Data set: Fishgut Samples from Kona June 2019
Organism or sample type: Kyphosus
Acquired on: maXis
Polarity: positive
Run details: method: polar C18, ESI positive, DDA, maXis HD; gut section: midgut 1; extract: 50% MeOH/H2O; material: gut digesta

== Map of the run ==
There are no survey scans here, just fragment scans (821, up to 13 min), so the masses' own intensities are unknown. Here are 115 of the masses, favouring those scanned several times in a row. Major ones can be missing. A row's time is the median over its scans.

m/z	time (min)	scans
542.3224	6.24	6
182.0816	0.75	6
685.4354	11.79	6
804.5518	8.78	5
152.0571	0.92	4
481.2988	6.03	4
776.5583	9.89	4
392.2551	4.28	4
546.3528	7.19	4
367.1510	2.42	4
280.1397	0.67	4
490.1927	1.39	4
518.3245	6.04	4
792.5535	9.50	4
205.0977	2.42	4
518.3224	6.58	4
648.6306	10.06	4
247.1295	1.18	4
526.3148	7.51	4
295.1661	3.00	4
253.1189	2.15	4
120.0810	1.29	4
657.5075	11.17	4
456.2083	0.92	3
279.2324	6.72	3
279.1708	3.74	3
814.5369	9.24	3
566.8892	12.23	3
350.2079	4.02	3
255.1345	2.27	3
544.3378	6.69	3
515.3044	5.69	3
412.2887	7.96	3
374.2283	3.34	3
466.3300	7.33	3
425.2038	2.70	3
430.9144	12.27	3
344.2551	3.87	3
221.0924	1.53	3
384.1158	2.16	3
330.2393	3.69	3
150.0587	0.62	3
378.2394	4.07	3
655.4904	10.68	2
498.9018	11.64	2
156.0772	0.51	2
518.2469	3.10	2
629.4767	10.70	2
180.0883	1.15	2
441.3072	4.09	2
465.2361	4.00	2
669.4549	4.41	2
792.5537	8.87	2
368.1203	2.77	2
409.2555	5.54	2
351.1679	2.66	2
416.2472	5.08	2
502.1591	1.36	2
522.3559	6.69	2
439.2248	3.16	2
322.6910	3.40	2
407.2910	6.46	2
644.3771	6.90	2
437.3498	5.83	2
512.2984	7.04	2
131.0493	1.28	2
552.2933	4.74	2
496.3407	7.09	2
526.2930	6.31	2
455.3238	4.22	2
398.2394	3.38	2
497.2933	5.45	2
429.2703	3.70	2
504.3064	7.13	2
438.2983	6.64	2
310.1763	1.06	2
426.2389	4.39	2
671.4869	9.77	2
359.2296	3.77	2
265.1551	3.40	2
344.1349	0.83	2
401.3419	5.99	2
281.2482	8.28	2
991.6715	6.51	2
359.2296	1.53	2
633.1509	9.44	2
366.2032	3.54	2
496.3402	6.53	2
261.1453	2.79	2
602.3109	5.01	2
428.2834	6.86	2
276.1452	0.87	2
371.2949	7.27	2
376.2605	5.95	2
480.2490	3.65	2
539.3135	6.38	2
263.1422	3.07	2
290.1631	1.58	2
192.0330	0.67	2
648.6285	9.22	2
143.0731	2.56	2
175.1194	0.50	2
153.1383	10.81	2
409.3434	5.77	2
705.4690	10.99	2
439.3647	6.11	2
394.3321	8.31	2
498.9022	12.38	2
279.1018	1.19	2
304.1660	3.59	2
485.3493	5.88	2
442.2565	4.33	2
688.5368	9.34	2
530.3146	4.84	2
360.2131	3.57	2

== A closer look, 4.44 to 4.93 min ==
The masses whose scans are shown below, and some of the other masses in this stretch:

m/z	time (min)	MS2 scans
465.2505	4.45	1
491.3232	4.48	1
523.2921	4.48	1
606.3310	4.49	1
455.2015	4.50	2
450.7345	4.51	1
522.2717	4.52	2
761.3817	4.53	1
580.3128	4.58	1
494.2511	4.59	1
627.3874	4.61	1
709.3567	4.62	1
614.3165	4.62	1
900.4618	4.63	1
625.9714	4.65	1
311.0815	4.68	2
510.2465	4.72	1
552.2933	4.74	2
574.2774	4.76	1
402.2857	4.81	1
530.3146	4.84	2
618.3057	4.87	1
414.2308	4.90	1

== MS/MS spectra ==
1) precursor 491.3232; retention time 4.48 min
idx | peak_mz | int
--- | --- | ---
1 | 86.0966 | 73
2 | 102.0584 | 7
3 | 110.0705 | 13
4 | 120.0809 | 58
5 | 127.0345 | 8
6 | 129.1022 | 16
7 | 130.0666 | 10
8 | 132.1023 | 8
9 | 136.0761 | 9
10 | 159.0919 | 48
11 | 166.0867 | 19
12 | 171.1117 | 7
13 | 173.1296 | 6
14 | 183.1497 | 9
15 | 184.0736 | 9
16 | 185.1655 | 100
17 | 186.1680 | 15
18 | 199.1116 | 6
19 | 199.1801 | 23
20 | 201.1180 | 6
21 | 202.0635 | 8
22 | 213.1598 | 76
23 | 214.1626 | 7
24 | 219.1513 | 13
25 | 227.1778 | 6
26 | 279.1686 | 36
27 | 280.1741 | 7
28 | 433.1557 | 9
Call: Ion C26H43N4O5+, likely [M+H]+ of C26H42N4O5; structure open.
Peaks: 86.0966 C5H12N+ | 110.0705 C5H8N3+ | 132.1023 C6H14NO2+ | 136.0761 C8H10NO+ | 159.0919 C10H11N2+ | 166.0867 C9H12NO2+ | 173.1296 C8H17N2O2+ | 183.1497 C10H19N2O+ | 185.1655 C10H21N2O+ | 199.1116 C14H15O+ | 199.1801 C11H23N2O+ | 213.1598 C11H21N2O2+

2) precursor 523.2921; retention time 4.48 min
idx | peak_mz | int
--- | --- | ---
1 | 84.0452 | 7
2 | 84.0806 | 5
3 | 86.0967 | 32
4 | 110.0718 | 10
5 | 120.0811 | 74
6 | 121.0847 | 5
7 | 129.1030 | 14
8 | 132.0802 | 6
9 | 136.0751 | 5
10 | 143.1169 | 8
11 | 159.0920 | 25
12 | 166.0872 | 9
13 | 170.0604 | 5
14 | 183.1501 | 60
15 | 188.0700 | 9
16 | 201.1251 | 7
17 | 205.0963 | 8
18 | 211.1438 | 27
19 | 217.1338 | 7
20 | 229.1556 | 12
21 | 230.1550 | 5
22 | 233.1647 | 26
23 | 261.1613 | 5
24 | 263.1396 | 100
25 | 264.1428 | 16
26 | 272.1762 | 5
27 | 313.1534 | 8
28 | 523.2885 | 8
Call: Low-mass fragments fit 166.0872 C9H12NO2+, 159.0920 C10H11N2+, 132.0802 C9H10N+, 86.0967 C5H12N+, 84.0452 C4H6NO+. Commonly read as 159.0920 (tryptophan immonium), though other structures fit.

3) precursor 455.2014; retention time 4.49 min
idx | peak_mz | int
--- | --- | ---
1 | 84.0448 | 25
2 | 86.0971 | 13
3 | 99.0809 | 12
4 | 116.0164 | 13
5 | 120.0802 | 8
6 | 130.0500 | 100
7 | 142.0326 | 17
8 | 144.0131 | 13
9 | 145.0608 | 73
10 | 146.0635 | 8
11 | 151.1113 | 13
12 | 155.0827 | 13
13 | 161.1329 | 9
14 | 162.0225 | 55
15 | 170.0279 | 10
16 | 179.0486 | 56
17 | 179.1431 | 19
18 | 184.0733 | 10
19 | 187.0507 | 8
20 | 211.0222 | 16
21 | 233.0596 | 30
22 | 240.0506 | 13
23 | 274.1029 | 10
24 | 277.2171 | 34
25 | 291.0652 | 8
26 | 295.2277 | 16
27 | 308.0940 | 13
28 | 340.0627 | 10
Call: Low-mass fragments fit 161.1329 C12H17+, 145.0608 C5H9N2O3+, 130.0500 C5H8NO3+, 99.0809 C6H11O+, 86.0971 C5H12N+, 84.0448 C4H6NO+. Commonly read as 84.0448 (glutamate or glutamine fragment), though other structures fit.

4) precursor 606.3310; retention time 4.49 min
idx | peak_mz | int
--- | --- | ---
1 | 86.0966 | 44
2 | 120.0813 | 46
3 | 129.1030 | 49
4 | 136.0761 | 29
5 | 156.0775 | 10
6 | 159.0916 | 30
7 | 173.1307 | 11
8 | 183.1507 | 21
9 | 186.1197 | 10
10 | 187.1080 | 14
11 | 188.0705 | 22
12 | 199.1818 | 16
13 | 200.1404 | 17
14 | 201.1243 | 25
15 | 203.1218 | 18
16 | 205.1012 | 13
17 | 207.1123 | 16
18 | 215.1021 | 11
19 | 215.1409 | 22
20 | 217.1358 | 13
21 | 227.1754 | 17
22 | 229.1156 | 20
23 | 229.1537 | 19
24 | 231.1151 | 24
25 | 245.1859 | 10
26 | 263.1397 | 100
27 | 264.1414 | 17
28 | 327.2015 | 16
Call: Low-mass fragments fit 159.0916 C10H11N2+, 136.0761 C8H10NO+, 86.0966 C5H12N+. Commonly read as 159.0916 (tryptophan immonium), 136.0761 (tyrosine immonium), though other structures fit.

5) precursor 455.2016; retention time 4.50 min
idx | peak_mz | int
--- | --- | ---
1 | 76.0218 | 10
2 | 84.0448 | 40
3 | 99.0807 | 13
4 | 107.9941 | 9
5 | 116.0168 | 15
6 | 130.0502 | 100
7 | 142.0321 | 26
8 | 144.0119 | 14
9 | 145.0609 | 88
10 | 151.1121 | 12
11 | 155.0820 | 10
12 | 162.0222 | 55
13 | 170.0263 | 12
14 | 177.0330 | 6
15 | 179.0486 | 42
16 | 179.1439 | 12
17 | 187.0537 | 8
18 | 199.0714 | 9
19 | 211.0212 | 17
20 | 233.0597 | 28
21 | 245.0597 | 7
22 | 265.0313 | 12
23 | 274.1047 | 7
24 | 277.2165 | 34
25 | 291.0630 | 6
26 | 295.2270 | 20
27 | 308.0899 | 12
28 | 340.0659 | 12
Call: Low-mass fragments fit 151.1121 C10H15O+, 145.0609 C5H9N2O3+, 130.0502 C5H8NO3+, 99.0807 C6H11O+, 84.0448 C4H6NO+. Commonly read as 84.0448 (glutamate or glutamine fragment), though other structures fit.

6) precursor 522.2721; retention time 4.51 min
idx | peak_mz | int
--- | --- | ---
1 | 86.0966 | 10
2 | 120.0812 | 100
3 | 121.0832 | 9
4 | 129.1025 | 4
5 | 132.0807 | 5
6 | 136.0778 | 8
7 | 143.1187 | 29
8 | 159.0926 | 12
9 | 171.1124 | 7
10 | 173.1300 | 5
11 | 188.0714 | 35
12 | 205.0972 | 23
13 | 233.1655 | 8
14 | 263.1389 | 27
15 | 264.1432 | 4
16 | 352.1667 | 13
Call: Ion C28H36N5O5+, likely [M+H]+ of C28H35N5O5; structure open.
Peaks: 86.0966 C5H12N+ | 132.0807 C9H10N+ | 143.1187 C7H15N2O+ | 159.0926 C10H11N2+ | 171.1124 C8H15N2O2+ | 188.0714 C11H10NO2+ | 205.0972 C11H13N2O2+ | 233.1655 C14H21N2O+ | 263.1389 C14H19N2O3+ | 352.1667 C20H22N3O3+

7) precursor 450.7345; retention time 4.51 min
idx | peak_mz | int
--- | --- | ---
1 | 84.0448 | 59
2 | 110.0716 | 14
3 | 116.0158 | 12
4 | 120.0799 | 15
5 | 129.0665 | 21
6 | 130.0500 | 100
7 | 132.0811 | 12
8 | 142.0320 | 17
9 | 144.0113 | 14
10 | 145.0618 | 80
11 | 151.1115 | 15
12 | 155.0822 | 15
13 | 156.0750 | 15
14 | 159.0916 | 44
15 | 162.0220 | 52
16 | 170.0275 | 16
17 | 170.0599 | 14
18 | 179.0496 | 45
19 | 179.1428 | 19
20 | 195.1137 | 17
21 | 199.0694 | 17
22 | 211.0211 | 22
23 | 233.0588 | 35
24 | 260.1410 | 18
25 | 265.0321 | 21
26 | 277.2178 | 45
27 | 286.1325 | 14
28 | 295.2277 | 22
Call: Low-mass fragments fit 159.0916 C10H11N2+, 132.0811 C9H10N+, 130.0500 C5H8NO3+, 84.0448 C4H6NO+. Commonly read as 159.0916 (tryptophan immonium), 84.0448 (glutamate or glutamine fragment), though other structures fit.

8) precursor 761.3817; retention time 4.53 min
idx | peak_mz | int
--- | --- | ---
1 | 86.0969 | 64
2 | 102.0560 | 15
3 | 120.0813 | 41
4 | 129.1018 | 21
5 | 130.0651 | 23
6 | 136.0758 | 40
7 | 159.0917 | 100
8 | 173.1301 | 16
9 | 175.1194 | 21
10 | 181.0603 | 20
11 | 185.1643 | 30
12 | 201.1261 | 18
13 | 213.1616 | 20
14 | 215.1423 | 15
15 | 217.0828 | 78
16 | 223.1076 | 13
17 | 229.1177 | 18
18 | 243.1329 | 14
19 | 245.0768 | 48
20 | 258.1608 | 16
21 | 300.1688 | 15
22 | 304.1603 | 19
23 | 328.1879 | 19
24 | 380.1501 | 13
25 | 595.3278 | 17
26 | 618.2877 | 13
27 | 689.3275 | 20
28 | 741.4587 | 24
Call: Best ion formula, uncertain: C35H53N8O11+. The call may need more than this one scan.
Peaks: 86.0969 C5H12N+ | 102.0560 C4H8NO2+ | 130.0651 C9H8N+ | 136.0758 C8H10NO+ | 159.0917 C10H11N2+ | 175.1194 C6H15N4O2+ | 181.0603 C8H9N2O3+ | 185.1643 C10H21N2O+ | 201.1261 C12H15N3+• | 223.1076 C11H15N2O3+ | 229.1177 C10H17N2O4+ | 245.0768 C9H13N2O6+ | 258.1608 C15H20N3O+ | 618.2877 C28H40N7O9+ | 689.3275 C31H45N8O10+ loss of C4H8O

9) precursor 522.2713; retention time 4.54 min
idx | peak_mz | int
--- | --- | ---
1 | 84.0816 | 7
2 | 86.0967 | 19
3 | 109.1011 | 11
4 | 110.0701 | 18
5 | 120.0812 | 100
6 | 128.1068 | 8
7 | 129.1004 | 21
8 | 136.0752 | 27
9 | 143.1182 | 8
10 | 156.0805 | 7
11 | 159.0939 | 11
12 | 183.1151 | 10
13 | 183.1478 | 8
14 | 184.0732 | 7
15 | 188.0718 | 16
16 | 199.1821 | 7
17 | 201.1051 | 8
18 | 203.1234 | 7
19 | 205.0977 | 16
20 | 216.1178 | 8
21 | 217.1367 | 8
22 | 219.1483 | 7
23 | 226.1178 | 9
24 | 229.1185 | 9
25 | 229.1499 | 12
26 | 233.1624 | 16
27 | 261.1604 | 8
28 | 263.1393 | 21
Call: Best ion formula, uncertain: C28H36N5O5+.
Peaks: 84.0816 C5H10N+ | 86.0967 C5H12N+ | 109.1011 C8H13+ | 128.1068 C7H14NO+ | 136.0752 C8H10NO+ | 143.1182 C7H15N2O+ | 156.0805 C11H10N+ | 188.0718 C11H10NO2+ | 205.0977 C11H13N2O2+ | 226.1178 C10H16N3O3+ | 229.1185 C10H17N2O4+ | 261.1604 C15H21N2O2+ | 263.1393 C14H19N2O3+

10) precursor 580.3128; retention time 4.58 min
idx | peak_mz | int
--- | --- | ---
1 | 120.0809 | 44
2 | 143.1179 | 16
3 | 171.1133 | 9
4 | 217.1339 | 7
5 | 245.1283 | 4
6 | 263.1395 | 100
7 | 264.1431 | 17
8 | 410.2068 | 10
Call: No confident match or formula.

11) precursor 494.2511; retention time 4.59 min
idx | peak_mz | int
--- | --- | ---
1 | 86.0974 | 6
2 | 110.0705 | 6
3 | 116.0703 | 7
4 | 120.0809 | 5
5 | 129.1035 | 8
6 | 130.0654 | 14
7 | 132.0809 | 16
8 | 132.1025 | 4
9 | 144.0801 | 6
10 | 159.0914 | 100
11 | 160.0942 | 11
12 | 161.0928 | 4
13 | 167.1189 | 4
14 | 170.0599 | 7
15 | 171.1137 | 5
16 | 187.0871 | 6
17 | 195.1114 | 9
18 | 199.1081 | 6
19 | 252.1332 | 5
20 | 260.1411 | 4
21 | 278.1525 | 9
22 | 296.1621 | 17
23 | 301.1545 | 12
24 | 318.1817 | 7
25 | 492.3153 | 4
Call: Low-mass fragments fit 159.0914 C10H11N2+, 144.0801 C10H10N+, 132.0809 C9H10N+, 130.0654 C9H8N+, 116.0703 C5H10NO2+, 110.0705 C5H8N3+, 86.0974 C5H12N+. Commonly read as 159.0914 (tryptophan immonium), though other structures fit.

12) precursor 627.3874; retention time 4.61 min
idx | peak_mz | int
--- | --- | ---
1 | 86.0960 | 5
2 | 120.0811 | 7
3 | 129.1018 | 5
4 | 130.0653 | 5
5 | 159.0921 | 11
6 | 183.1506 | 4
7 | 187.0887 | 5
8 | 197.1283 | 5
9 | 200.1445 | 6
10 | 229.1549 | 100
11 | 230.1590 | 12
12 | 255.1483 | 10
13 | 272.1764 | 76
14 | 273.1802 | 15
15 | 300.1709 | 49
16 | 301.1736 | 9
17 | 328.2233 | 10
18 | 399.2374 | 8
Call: Ion C33H51N6O6+, likely [M+H]+ of C33H50N6O6; structure open.
Peaks: 86.0960 C5H12N+ | 130.0653 C9H8N+ | 159.0921 C10H11N2+ | 197.1283 C10H17N2O2+ | 200.1445 C14H18N+ | 229.1549 C11H21N2O3+ | 272.1764 C16H22N3O+ | 300.1709 C17H22N3O2+ | 328.2233 C16H30N3O4+

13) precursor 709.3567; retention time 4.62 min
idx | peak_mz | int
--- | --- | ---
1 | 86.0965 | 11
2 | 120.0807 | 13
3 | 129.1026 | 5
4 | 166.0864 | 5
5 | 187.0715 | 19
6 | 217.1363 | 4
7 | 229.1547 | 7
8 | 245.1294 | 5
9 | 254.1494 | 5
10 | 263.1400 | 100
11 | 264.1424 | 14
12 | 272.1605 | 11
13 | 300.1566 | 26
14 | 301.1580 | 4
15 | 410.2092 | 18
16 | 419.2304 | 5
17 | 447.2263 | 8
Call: Ion C36H49N6O9+, likely [M+H]+ of C36H48N6O9; structure open.
Peaks: 86.0965 C5H12N+ | 166.0864 C9H12NO2+ | 187.0715 C7H11N2O4+ | 229.1547 C11H21N2O3+ | 245.1294 C14H17N2O2+ | 254.1494 C12H20N3O3+ | 263.1400 C14H19N2O3+ | 272.1605 C12H22N3O4+ | 300.1566 C13H22N3O5+ | 410.2092 C23H28N3O4+

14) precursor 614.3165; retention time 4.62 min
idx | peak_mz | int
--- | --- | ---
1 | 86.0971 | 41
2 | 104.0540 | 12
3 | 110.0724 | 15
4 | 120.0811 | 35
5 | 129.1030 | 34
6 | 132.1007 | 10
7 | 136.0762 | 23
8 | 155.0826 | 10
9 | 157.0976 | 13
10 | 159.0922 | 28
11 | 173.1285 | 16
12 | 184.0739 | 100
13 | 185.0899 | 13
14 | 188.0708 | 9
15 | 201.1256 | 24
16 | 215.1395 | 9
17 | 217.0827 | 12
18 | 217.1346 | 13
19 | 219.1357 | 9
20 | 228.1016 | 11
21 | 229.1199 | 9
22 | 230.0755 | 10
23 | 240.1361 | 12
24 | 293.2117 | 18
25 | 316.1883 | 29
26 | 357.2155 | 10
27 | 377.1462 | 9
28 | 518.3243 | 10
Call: Low-mass fragments fit 159.0922 C10H11N2+, 136.0762 C8H10NO+, 86.0971 C5H12N+. Commonly read as 159.0922 (tryptophan immonium), 136.0762 (tyrosine immonium), though other structures fit.

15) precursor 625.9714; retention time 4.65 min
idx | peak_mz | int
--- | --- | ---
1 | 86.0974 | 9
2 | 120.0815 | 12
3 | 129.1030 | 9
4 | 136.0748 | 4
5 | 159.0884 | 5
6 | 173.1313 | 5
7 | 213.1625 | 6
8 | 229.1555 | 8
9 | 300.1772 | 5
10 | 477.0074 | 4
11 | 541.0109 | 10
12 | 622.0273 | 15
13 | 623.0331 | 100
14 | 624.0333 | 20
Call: Low-mass fragments fit 86.0974 C5H12N+.

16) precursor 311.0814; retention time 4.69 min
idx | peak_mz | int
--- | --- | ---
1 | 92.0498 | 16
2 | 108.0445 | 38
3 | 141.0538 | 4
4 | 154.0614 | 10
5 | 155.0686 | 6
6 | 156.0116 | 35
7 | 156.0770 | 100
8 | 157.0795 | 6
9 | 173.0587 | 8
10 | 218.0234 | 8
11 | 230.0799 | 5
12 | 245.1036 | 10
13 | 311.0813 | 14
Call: [M+H]+ of C12H14N4O4S, probably Sulfadimethoxine, COc1cc(NS(=O)(=O)c2ccc(N)cc2)nc(OC)n1.
Peaks: 92.0498 C6H6N+ (*c1ccc(N)cc1) | 108.0445 C6H6NO+ | 154.0614 C6H8N3O2+ (*Nc1cc(OC)nc(OC)n1) | 156.0116 C6H6NO2S+ (*S(=O)(=O)c1ccc(N)cc1) | 156.0770 C6H10N3O2+ (*Nc1cc(OC)nc(OC)n1) | 218.0234 C6H8N3O4S+ (*S(=O)(=O)Nc1cc(OC)nc(OC)n1) | 245.1036 C12H13N4O2+ loss of H2O2S | 311.0813 C12H15N4O4S+ precursor
Candidates for C12H14N4O4S [M+H]+, with the chance of each: Sulfadimethoxine, COc1cc(NS(=O)(=O)c2ccc(N)cc2)nc(OC)n1: 0.79 | sulphamoprine, COc1cc(OC)nc(NS(=O)(=O)c2ccc(N)cc2)n1: 0.09 | Sulfadoxine, COc1ncnc(NS(=O)(=O)c2ccc(N)cc2)c1OC: 0.05 | something else: 0.07

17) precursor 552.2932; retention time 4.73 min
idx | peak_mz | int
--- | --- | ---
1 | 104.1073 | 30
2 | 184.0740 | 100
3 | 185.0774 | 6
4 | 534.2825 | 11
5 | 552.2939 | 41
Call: Candidate ion formulas, none certain: C27H42N3O9+ 0.24. Neutral losses: H2O to 534.2825. Low-mass fragments fit 104.1073 C5H14NO+. Commonly read as 104.1073 (choline), though other structures fit.

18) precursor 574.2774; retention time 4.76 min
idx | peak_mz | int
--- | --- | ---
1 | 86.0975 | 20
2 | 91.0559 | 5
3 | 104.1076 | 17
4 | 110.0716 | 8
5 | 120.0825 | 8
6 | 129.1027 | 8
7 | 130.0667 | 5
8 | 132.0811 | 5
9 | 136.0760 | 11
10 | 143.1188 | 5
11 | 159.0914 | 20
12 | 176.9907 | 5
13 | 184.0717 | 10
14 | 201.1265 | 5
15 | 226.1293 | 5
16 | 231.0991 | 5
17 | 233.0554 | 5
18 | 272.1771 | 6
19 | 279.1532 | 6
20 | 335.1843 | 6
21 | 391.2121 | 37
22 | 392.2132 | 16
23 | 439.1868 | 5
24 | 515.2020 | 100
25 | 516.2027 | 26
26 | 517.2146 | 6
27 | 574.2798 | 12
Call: Neutral losses: C3H9N to 515.2020. Low-mass fragments fit 159.0914 C10H11N2+, 143.1188 C7H15N2O+, 136.0760 C8H10NO+, 104.1076 C5H14NO+, 86.0975 C5H12N+. Commonly read as 159.0914 (tryptophan immonium), 104.1076 (choline), though other structures fit.

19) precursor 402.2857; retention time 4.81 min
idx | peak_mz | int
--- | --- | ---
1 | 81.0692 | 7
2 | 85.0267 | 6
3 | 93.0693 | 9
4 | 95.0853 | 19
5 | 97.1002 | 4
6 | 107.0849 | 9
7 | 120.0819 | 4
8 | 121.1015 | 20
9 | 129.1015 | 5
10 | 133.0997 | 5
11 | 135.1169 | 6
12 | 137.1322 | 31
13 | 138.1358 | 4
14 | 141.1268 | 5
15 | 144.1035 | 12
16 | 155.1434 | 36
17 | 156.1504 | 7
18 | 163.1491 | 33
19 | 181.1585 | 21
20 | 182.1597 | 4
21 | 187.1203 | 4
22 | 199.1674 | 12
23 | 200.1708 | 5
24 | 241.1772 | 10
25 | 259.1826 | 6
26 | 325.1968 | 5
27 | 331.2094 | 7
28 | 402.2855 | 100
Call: Ion C21H40NO6+, likely [M+H]+ of C21H39NO6; structure open.
Peaks: 81.0692 C6H9+ | 93.0693 C7H9+ | 95.0853 C7H11+ | 107.0849 C8H11+ | 121.1015 C9H13+ | 135.1169 C10H15+ | 137.1322 C10H17+ | 141.1268 C9H17O+ | 155.1434 C10H19O+ | 163.1491 C12H19+ | 181.1585 C12H21O+ | 402.2855 C21H40NO6+ precursor

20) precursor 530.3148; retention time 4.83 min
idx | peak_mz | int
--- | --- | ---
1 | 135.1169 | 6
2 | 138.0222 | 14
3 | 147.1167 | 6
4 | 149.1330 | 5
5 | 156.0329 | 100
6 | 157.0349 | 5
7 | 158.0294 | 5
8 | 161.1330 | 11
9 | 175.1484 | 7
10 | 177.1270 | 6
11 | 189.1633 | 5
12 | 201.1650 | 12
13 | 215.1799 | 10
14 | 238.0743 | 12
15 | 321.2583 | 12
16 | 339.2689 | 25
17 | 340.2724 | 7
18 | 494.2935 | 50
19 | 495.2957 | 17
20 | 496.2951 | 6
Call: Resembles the [M+H]+ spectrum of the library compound (CC(CCC(=O)NC(CCS(=O)(=O)O)C(=O)O)C1CCC2C3C(O)CC4CC(O)CCC4(C)C3CCC12C, m/z 558.3095); the precursor differs by -CO. Likely C27H47NO7S, observed as [M+H]+.
Peaks: 135.1169 C10H15+ | 138.0222 C3H8NO3S+ | 147.1167 C11H15+ | 149.1330 C11H17+ | 156.0329 C3H10NO4S+ | 158.0294 C2H8NO7+ | 161.1330 C12H17+ | 175.1484 C13H19+ | 177.1270 C12H17O+ | 189.1633 C14H21+ | 201.1650 C15H21+ | 215.1799 C16H23+ | 238.0743 C8H16NO5S+ | 321.2583 C24H33+ | 339.2689 C24H35O+ | 494.2935 C27H44NO5S+ loss of 2 H2O

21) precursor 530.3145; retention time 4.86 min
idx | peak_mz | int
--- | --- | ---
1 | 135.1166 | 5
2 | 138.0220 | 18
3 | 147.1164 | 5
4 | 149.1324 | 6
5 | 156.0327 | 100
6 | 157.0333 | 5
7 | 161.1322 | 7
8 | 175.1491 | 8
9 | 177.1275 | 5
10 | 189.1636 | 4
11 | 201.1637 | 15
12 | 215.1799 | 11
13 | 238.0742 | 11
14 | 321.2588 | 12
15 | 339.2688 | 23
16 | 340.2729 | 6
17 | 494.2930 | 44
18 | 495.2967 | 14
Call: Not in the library, but it fragments like a known compound (CC(CCC(=O)NC(CCS(=O)(=O)O)C(=O)O)C1CCC2C3C(O)CC4CC(O)CCC4(C)C3CCC12C) offset by -27.9949 = -CO. Likely C27H47NO7S, observed as [M+H]+.
Peaks: 135.1166 C10H15+ | 138.0220 C3H8NO3S+ | 147.1164 C11H15+ | 149.1324 C11H17+ | 156.0327 C3H10NO4S+ | 161.1322 C12H17+ | 175.1491 C13H19+ | 177.1275 C12H17O+ | 189.1636 C14H21+ | 201.1637 C15H21+ | 215.1799 C16H23+ | 238.0742 C8H16NO5S+ | 321.2588 C24H33+ | 339.2688 C24H35O+ | 494.2930 C27H44NO5S+ loss of 2 H2O

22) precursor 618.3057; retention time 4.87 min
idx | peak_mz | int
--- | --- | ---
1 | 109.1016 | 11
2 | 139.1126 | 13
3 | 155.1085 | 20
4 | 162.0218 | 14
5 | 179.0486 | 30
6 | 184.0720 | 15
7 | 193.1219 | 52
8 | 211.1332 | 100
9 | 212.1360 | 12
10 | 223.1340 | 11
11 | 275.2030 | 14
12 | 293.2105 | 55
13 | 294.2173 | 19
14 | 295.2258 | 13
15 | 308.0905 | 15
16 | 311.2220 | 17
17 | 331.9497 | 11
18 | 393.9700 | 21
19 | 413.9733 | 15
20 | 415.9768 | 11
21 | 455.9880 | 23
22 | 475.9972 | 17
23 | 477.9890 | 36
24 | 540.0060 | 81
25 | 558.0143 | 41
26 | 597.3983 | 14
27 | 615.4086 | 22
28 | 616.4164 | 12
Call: Low-mass fragments fit 139.1126 C9H15O+, 109.1016 C8H13+.

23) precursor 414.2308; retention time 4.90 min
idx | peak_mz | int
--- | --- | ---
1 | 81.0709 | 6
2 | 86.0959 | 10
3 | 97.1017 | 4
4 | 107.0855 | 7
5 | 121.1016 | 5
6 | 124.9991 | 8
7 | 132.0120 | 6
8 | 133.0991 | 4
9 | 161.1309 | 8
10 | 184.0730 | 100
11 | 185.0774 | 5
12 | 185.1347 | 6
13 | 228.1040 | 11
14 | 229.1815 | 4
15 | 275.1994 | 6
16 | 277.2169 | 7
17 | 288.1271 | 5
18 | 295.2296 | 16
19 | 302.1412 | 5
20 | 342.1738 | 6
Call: Low-mass fragments fit 107.0855 C8H11+, 86.0959 C5H12N+.

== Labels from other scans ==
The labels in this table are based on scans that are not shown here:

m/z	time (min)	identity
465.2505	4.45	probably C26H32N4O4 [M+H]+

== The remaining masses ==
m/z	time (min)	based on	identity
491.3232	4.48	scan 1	probably C26H42N4O5 [M+H]+
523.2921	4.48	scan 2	not assigned
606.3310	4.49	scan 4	not assigned
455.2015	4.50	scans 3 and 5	not assigned
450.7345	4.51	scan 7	not assigned
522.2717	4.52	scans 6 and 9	probably C28H35N5O5 [M+H]+
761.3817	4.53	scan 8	tentatively C35H53N8O11+
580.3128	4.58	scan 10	not assigned
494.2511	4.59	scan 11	not assigned
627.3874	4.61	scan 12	probably C33H50N6O6 [M+H]+
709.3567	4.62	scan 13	probably C36H48N6O9 [M+H]+
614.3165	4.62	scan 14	not assigned
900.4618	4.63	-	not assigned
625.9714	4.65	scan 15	not assigned
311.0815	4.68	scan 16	likely Sulfadimethoxine, C12H14N4O4S [M+H]+, often an added standard
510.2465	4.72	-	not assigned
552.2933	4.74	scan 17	not assigned
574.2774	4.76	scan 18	not assigned
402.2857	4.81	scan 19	probably C21H39NO6 [M+H]+
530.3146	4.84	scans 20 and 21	probably C27H47NO7S [M+H]+
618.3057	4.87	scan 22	not assigned
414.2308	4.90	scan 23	not assigned